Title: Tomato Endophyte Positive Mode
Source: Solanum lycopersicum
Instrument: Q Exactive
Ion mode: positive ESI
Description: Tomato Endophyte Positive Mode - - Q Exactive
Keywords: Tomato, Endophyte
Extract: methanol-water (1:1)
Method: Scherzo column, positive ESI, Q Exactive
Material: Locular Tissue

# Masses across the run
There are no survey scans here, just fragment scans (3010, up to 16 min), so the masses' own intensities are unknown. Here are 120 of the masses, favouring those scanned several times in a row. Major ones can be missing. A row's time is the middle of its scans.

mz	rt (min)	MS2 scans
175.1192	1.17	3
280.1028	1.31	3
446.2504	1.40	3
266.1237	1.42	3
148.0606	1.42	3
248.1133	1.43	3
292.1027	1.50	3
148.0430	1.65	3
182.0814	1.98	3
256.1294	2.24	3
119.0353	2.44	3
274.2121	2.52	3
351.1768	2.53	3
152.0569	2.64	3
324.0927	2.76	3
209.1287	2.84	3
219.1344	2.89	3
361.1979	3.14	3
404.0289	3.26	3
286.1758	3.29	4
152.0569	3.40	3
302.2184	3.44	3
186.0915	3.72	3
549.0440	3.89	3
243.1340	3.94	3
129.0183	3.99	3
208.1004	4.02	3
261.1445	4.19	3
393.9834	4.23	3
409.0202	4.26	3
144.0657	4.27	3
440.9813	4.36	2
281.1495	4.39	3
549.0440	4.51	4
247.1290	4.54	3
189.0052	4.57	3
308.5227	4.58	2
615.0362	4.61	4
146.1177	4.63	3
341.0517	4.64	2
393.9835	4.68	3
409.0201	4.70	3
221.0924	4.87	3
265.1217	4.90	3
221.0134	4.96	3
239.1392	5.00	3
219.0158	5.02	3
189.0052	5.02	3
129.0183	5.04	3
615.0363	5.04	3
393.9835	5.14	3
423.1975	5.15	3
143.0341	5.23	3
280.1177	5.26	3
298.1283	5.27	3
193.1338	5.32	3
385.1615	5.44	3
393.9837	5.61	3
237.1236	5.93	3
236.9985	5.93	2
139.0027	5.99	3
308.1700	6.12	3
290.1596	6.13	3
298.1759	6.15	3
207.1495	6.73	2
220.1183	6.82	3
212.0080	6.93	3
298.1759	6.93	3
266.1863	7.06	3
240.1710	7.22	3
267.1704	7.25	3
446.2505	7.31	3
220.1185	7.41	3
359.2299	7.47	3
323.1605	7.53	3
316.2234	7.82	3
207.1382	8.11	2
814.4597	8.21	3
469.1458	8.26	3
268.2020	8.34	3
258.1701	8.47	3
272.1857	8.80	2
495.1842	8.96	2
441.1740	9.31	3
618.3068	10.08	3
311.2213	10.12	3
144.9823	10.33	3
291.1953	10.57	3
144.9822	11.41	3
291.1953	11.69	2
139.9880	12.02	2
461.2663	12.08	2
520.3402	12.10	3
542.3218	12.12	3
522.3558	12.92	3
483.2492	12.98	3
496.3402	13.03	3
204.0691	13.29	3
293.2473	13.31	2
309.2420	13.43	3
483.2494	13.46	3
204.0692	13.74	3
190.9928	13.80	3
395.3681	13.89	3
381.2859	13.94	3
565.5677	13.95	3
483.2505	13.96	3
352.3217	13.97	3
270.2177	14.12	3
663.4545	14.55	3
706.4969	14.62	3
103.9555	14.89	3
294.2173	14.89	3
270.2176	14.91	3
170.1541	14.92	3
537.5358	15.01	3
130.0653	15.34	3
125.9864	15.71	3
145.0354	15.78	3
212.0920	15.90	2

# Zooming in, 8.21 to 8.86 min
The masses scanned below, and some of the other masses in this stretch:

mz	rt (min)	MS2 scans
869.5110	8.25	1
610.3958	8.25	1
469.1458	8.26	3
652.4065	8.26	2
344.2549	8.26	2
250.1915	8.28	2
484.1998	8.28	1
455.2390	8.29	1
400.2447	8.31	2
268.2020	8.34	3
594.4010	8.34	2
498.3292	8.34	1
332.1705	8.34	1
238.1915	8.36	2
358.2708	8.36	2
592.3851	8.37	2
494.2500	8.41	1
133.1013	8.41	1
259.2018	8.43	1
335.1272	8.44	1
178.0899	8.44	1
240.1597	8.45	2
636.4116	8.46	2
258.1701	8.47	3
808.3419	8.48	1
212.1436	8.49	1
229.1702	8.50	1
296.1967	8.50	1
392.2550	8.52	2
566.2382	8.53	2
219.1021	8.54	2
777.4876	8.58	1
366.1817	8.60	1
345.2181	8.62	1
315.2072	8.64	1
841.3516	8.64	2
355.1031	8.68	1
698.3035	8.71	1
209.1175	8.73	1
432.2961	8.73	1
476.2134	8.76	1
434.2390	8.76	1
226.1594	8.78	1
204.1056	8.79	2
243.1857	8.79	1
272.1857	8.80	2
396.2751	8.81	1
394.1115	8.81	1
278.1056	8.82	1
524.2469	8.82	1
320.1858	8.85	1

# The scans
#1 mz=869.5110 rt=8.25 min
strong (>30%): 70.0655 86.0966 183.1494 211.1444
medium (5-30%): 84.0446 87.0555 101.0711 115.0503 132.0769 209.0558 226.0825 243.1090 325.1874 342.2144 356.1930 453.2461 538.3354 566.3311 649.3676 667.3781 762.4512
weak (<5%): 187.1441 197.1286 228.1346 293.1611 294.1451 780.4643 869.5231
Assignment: By mass alone: 115.0503 C4H7N2O2+, 101.0711 C4H9N2O+, 87.0555 C3H7N2O+, 86.0966 C5H12N+, 84.0446 C4H6NO+, 70.0655 C4H8N+. Possible markers: 86.0966 (leucine or isoleucine immonium), 70.0655 (proline immonium). Formula: undetermined. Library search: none.

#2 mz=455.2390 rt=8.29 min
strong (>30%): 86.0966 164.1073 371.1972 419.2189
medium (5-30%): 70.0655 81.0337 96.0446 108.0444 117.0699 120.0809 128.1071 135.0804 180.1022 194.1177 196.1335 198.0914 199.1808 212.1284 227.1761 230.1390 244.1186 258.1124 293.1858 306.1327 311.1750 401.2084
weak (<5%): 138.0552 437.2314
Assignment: Ion C22H35N2O8+, likely [M+H]+ of C22H34N2O8; structure open. (p = 0.80).
Peaks: 70.0655 = C4H8N+ | 81.0337 = C5H5O+ | 86.0966 = C5H12N+ | 96.0446 = C5H6NO+ | 108.0444 = C6H6NO+ | 117.0699 = C9H9+ | 120.0809 = C8H10N+ | 128.1071 = C7H14NO+ | 135.0804 = C9H11O+ | 138.0552 = C7H8NO2+ | 164.1073 = C10H14NO+ | 180.1022 = C10H14NO2+ | 194.1177 = C11H16NO2+ | 196.1335 = C11H18NO2+ | 198.0914 = C13H12NO+ | 199.1808 = C11H23N2O+ | 212.1284 = C11H18NO3+ | 227.1761 = C12H23N2O2+ | 230.1390 = C11H20NO4+ | 244.1186 = C11H18NO5+ | 293.1858 = C16H25N2O3+ | 306.1327 = C16H20NO5+ | 311.1750 = C19H23N2O2+ | 371.1972 = C21H27N2O4+ | 401.2084 = C22H29N2O5+ | 419.2189 = C22H31N2O6+
Possible structures for C22H34N2O8 [M+H]+ (probability): COC(=O)C(Cc1ccccc1)NC(=O)C(CC(C)C)NCC(=O)C(O)C(O)C(O)CO (in silico) 0.11 | not listed 0.89

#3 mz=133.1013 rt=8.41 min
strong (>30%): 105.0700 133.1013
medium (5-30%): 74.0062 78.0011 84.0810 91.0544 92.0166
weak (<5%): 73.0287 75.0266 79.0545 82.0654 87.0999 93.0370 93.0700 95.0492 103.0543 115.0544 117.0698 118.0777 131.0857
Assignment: Mass differences fit C2H4 to 105.0700, C3H6 to 91.0544. By mass alone: 131.0857 C10H11+, 105.0700 C8H9+, 93.0700 C7H9+, 91.0544 C7H7+, 79.0545 C6H7+. Possible markers: 91.0544 (benzyl or tropylium). Formula: undetermined. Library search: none.

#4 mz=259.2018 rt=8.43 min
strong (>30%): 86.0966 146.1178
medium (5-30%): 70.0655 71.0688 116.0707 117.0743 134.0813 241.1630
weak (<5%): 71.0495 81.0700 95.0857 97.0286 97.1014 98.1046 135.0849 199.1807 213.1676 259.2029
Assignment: Ion C13H27N2O3+, likely [M+H]+ of C13H26N2O3; structure open. (p = 0.95). Likely class: Carboxylic acids and derivatives.
Peaks: 70.0655 = C4H8N+ | 86.0966 = C5H12N+ | 97.0286 = C5H5O2+ | 97.1014 = C7H13+ | 116.0707 = C5H10NO2+ | 134.0813 = C5H12NO3+ | 146.1178 = C7H16NO2+ | 259.2029 = C13H27N2O3+ precursor
Possible structures for C13H26N2O3 [M+H]+ (probability): Leu-leu-ome, COC(=O)C(CC(C)C)NC(=O)C(N)CC(C)C 0.12 | not listed 0.88

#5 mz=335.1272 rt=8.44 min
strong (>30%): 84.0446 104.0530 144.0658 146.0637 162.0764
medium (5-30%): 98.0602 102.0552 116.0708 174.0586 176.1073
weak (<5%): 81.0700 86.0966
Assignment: Ion C13H23N2O6S+, likely [M+H]+ of C13H22N2O6S; structure open. (p = 0.92). Likely class: Carboxylic acids and derivatives.
Peaks: 84.0446 = C4H6NO+ | 98.0602 = C5H8NO+ | 102.0552 = C4H8NO2+ | 104.0530 = C4H10NS+ | 116.0708 = C5H10NO2+ | 144.0658 = C6H10NO3+ | 146.0637 = C6H12NOS+ | 162.0764 = C6H12NO4+ | 174.0586 = C7H12NO2S+ | 176.1073 = C11H14NO+
Possible structures for C13H22N2O6S [M+H]+ (probability): COC(=O)C(CCC(=O)O)NC(=O)C(CCSC)NC(C)=O (in silico) 0.20 | not listed 0.80

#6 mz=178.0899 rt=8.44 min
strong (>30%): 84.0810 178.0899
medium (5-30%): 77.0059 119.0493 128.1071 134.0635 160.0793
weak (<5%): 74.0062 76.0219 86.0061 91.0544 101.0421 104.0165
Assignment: Ion formula probably C7H16NO2S+. (p = 0.64).
Peaks: 77.0059 = C2H5OS+ | 84.0810 = C5H10N+ | 86.0061 = C3H4NS+ | 91.0544 = C7H7+ | 101.0421 = C5H9S+ | 104.0165 = C3H6NOS+ | 128.1071 = C7H14NO+ | 134.0635 = C5H12NOS+ | 160.0793 = C7H14NOS+ | 178.0899 = C7H16NO2S+ precursor

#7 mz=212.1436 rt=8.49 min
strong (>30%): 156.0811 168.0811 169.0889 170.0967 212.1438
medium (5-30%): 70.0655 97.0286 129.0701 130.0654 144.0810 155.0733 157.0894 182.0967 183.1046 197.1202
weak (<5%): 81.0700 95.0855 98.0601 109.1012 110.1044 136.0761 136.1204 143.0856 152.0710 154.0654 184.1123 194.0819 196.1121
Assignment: Composition C15H18N+; not identified further. (p = 1.00).
Peaks: 70.0655 = C4H8N+ | 95.0855 = C7H11+ | 129.0701 = C10H9+ | 130.0654 = C9H8N+ | 143.0856 = C11H11+ | 144.0810 = C10H10N+ | 154.0654 = C11H8N+ | 156.0811 = C11H10N+ | 168.0811 = C12H10N+ | 169.0889 = C12H11N+• | 170.0967 = C12H12N+ | 182.0967 = C13H12N+ | 183.1046 = C13H13N+• | 196.1121 = C14H14N+ | 197.1202 = C14H15N+• | 212.1438 = C15H18N+ precursor

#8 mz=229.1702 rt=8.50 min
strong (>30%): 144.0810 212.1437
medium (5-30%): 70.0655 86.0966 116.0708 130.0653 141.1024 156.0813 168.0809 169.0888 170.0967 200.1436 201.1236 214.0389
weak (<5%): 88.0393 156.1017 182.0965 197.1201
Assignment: Ion C15H21N2+, likely [M+H]+ of C15H20N2; structure open. (p = 0.95).
Peaks: 70.0655 = C4H8N+ | 86.0966 = C5H12N+ | 130.0653 = C9H8N+ | 144.0810 = C10H10N+ | 156.0813 = C11H10N+ | 169.0888 = C12H11N+• | 170.0967 = C12H12N+ | 200.1436 = C14H18N+ | 212.1437 = C15H18N+

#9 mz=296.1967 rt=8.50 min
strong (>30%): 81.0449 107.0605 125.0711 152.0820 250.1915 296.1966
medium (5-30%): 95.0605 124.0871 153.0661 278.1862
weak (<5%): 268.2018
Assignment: Ion C15H26N3O3+, likely [M+H]+ of C15H25N3O3; structure open. (p = 0.76).
Peaks: 81.0449 = C4H5N2+ | 95.0605 = C5H7N2+ | 107.0605 = C6H7N2+ | 124.0871 = C6H10N3+ | 125.0711 = C6H9N2O+ | 152.0820 = C7H10N3O+ | 153.0661 = C7H9N2O2+ | 250.1915 = C14H24N3O+ | 278.1862 = C15H24N3O2+ | 296.1966 = C15H26N3O3+ precursor

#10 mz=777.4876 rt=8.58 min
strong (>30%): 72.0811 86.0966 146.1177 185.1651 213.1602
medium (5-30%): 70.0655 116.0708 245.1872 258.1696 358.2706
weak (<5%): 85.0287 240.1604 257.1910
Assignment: By mass alone: 146.1177 C7H16NO2+, 116.0708 C5H10NO2+, 86.0966 C5H12N+, 72.0811 C4H10N+, 70.0655 C4H8N+. Possible markers: 86.0966 (leucine or isoleucine immonium). Formula: undetermined. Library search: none.

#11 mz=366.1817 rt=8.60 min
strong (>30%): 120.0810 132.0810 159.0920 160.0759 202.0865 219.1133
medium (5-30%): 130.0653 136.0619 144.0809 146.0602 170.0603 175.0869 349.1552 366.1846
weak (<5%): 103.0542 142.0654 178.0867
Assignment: Ion C21H24N3O3+, likely [M+H]+ of C21H23N3O3; structure open. (p = 0.99). Likely class: Carboxylic acids and derivatives.
Peaks: 120.0810 = C8H10N+ | 130.0653 = C9H8N+ | 132.0810 = C9H10N+ | 144.0809 = C10H10N+ | 146.0602 = C9H8NO+ | 159.0920 = C10H11N2+ | 160.0759 = C10H10NO+ | 170.0603 = C11H8NO+ | 175.0869 = C10H11N2O+ | 178.0867 = C10H12NO2+ | 202.0865 = C12H12NO2+ | 219.1133 = C12H15N2O2+ | 349.1552 = C21H21N2O3+ | 366.1846 = C21H24N3O3+ precursor
Possible structures for C21H23N3O3 [M+H]+ (probability): COC(=O)C(Cc1ccccc1)NC(=O)C(N)Cc1c[nH]c2ccccc12 (in silico) 0.15 | COC(=O)C(Cc1c[nH]c2ccccc12)NC(=O)C(N)Cc1ccccc1 0.12 | not listed 0.73

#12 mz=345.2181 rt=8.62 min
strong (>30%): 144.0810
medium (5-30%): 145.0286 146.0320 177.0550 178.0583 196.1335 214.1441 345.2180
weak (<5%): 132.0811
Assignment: Ion formula probably C20H29N2O3+. (p = 0.54).
Peaks: 132.0811 = C9H10N+ | 144.0810 = C10H10N+ | 145.0286 = C9H5O2+ | 177.0550 = C10H9O3+ | 196.1335 = C11H18NO2+ | 214.1441 = C11H20NO3+ | 345.2180 = C20H29N2O3+ precursor

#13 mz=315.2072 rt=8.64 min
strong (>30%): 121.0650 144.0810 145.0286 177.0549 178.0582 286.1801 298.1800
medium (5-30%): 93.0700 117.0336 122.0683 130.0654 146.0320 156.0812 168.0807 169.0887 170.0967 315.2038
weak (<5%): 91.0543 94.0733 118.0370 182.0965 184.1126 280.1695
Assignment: Ion formula probably C19H27N2O2+. (p = 0.84).
Peaks: 91.0543 = C7H7+ | 93.0700 = C7H9+ | 117.0336 = C8H5O+ | 121.0650 = C8H9O+ | 130.0654 = C9H8N+ | 144.0810 = C10H10N+ | 145.0286 = C9H5O2+ | 156.0812 = C11H10N+ | 168.0807 = C12H10N+ | 170.0967 = C12H12N+ | 182.0965 = C13H12N+ | 184.1126 = C13H14N+ | 280.1695 = C19H22NO+ | 286.1801 = C18H24NO2+ | 298.1800 = C19H24NO2+ | 315.2038 = C19H27N2O2+ precursor
Possible structures for C19H23NO2 [M+NH4]+ (probability): ibuprofen piconol, CC(C)Cc1ccc(C(C)C(=O)OCc2ccccn2)cc1 0.10 | not listed 0.90

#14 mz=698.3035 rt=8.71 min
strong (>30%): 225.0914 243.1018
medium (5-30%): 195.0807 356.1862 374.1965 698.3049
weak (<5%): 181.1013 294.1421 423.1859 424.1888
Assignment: Mass differences fit C12H20O10 to 374.1965. Candidate ion formulas, none certain: C33H48NO15+ 0.88. Under C33H48NO15+: fragment formulas: 374.1965 C21H28NO5+, 356.1862 C21H26NO4+, 243.1018 C15H15O3+, 225.0914 C15H13O2+, 195.0807 C14H11O+. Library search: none.

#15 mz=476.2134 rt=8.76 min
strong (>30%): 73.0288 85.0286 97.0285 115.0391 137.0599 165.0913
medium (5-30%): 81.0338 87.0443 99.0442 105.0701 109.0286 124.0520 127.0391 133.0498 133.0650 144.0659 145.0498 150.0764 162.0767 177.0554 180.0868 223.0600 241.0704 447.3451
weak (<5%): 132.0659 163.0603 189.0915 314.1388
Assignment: Ion C21H34NO11+, likely [M+NH4]+ of C21H30O11; structure open. (p = 0.99). Likely class: Organooxygen compounds.
Peaks: 73.0288 = C3H5O2+ | 81.0338 = C5H5O+ | 85.0286 = C4H5O2+ | 87.0443 = C4H7O2+ | 97.0285 = C5H5O2+ | 99.0442 = C5H7O2+ | 105.0701 = C8H9+ | 109.0286 = C6H5O2+ | 115.0391 = C5H7O3+ | 124.0520 = C7H8O2+• | 127.0391 = C6H7O3+ | 133.0498 = C5H9O4+ | 133.0650 = C9H9O+ | 137.0599 = C8H9O2+ | 145.0498 = C6H9O4+ | 150.0764 = C5H12NO4+ | 162.0767 = C6H12NO4+ | 165.0913 = C10H13O2+ | 177.0554 = C10H9O3+ | 180.0868 = C6H14NO5+ | 223.0600 = C11H11O5+ | 241.0704 = C11H13O6+ | 314.1388 = C18H20NO4+
Possible structures for C21H30O11 [M+NH4]+ (probability): Gein, C=CCc1ccc(OC2OC(COC3OCC(O)C(O)C3O)C(O)C(O)C2O)c(OC)c1 0.44 | not listed 0.56

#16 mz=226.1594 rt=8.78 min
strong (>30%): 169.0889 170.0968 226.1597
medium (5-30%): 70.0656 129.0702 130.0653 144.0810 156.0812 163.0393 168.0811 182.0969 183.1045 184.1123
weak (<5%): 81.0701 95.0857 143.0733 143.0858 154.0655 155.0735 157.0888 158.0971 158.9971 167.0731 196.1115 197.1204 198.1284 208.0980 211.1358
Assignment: Composition C16H20N+; not identified further. (p = 0.98).
Peaks: 70.0656 = C4H8N+ | 81.0701 = C6H9+ | 95.0857 = C7H11+ | 129.0702 = C10H9+ | 130.0653 = C9H8N+ | 143.0858 = C11H11+ | 144.0810 = C10H10N+ | 154.0655 = C11H8N+ | 155.0735 = C11H9N+• | 156.0812 = C11H10N+ | 158.0971 = C11H12N+ | 168.0811 = C12H10N+ | 169.0889 = C12H11N+• | 170.0968 = C12H12N+ | 182.0969 = C13H12N+ | 183.1045 = C13H13N+• | 184.1123 = C13H14N+ | 196.1115 = C14H14N+ | 197.1204 = C14H15N+• | 198.1284 = C14H16N+ | 226.1597 = C16H20N+ precursor

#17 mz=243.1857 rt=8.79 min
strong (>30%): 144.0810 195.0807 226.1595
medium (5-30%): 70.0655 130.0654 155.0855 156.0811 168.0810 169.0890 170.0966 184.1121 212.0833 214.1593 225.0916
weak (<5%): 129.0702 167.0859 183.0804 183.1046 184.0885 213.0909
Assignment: Ion C16H23N2+, likely [M+H]+ of C16H22N2; structure open. (p = 0.96).
Peaks: 70.0655 = C4H8N+ | 130.0654 = C9H8N+ | 144.0810 = C10H10N+ | 155.0855 = C12H11+ | 156.0811 = C11H10N+ | 169.0890 = C12H11N+• | 170.0966 = C12H12N+ | 184.1121 = C13H14N+ | 214.1593 = C15H20N+ | 226.1595 = C16H20N+
Possible structures for C16H22N2 [M+H]+ (probability): 1-pentyl-2,3,4,9-tetrahydro-1H-pyrido[3,4-b]indole, CCCCCC1NCCc2c1[nH]c1ccccc21 0.07 | CCCCC1(C)NCCc2c1[nH]c1ccccc21 (in silico) 0.05 | CC(C)CCC1NCCc2c1[nH]c1ccccc21 (in silico) 0.03 | not listed 0.85

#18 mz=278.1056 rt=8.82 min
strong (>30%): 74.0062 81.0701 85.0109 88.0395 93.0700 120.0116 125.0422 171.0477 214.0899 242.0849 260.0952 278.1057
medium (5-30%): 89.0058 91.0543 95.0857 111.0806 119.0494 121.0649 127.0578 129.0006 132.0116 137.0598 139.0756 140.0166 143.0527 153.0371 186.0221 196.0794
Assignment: Ion formula probably C11H20NO5S+. (p = 0.85).
Peaks: 74.0062 = C2H4NS+ | 81.0701 = C6H9+ | 85.0109 = C4H5S+ | 88.0395 = C3H6NO2+ | 89.0058 = C3H5OS+ | 91.0543 = C7H7+ | 93.0700 = C7H9+ | 95.0857 = C7H11+ | 111.0806 = C7H11O+ | 119.0494 = C8H7O+ | 120.0116 = C3H6NO2S+ | 121.0649 = C8H9O+ | 125.0422 = C7H9S+ | 127.0578 = C7H11S+ | 129.0006 = C5H5O2S+ | 132.0116 = C4H6NO2S+ | 137.0598 = C8H9O2+ | 139.0756 = C8H11O2+ | 140.0166 = C6H6NOS+ | 143.0527 = C7H11OS+ | 153.0371 = C8H9OS+ | 171.0477 = C8H11O2S+ | 196.0794 = C10H14NOS+ | 214.0899 = C10H16NO2S+ | 242.0849 = C11H16NO3S+ | 260.0952 = C11H18NO4S+ | 278.1057 = C11H20NO5S+ precursor

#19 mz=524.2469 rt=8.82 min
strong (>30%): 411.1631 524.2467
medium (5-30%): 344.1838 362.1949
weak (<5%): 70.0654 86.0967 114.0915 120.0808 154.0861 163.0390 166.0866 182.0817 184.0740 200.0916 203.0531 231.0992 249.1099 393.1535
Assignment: Ion C24H39NNaO10+, likely [M+Na]+ of C24H39NO10; structure open. (p = 0.97).
Peaks: 70.0654 = C4H8N+ | 86.0967 = C5H12N+ | 114.0915 = C6H12NO+ | 120.0808 = C8H10N+ | 154.0861 = C8H12NO2+ | 163.0390 = C9H7O3+ | 182.0817 = C9H12NO3+ | 203.0531 = C6H12NaO6+ | 231.0992 = C12H16NaO3+ | 249.1099 = C12H18NaO4+ | 344.1838 = C18H27NNaO4+ | 362.1949 = C18H29NNaO5+ | 393.1535 = C18H26NaO8+ | 411.1631 = C18H28NaO9+ | 524.2467 = C24H39NNaO10+ precursor

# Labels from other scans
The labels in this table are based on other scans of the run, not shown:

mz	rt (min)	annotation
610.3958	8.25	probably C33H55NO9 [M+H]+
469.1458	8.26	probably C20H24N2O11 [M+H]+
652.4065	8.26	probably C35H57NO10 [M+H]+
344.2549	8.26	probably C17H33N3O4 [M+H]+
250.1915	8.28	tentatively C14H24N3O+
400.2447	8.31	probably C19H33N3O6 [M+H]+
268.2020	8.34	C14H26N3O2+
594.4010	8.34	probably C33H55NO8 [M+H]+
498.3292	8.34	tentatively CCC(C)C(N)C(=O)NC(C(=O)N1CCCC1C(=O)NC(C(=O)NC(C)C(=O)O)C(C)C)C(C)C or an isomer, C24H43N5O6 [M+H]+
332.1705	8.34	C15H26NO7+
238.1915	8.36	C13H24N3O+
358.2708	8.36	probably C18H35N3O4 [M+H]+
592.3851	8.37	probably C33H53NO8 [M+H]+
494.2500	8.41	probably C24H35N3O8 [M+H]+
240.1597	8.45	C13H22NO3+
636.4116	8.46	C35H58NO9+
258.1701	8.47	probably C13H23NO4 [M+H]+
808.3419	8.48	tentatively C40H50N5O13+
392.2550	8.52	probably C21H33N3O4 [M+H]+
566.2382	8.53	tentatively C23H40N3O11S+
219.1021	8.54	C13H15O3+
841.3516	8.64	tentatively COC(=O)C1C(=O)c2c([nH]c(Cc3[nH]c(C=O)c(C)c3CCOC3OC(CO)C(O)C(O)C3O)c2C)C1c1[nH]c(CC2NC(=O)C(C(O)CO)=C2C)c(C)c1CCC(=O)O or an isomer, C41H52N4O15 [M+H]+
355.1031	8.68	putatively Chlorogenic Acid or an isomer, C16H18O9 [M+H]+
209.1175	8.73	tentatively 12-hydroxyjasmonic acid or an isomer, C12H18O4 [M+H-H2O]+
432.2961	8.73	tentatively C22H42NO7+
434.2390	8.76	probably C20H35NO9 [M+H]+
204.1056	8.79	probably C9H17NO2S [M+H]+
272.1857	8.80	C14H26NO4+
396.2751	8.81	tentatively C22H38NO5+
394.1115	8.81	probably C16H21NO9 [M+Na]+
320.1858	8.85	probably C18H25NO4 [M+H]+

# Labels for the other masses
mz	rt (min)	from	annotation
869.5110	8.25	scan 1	unknown
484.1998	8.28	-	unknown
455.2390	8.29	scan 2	probably C22H34N2O8 [M+H]+
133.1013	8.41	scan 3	unknown
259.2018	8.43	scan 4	probably C13H26N2O3 [M+H]+
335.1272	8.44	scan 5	probably C13H22N2O6S [M+H]+
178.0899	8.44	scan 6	tentatively C7H16NO2S+
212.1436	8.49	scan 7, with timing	probably [M+H-NH3]+ of the molecule that gives 229.1702 (C15H20N2)
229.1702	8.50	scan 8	probably C15H20N2 [M+H]+
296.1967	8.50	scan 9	probably C15H25N3O3 [M+H]+
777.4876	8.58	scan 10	unknown
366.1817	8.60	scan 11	probably C21H23N3O3 [M+H]+
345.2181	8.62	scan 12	tentatively C20H29N2O3+
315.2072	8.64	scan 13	tentatively C19H27N2O2+
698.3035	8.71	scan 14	unknown
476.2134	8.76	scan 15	probably C21H30O11 [M+NH4]+
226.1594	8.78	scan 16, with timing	probably [M+H-NH3]+ of the molecule that gives 243.1857 (C16H22N2)
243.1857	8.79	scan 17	probably C16H22N2 [M+H]+
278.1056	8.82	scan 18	tentatively C11H20NO5S+
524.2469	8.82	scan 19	probably C24H39NO10 [M+Na]+

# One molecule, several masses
- At 8.50 min, 2 masses probably come from one molecule, C15H20N2: 229.1702 [M+H]+ and 212.1436 [M+H-NH3]+.
- At 8.79 min, 2 masses probably come from one molecule, C16H22N2: 243.1857 [M+H]+ and 226.1594 [M+H-NH3]+.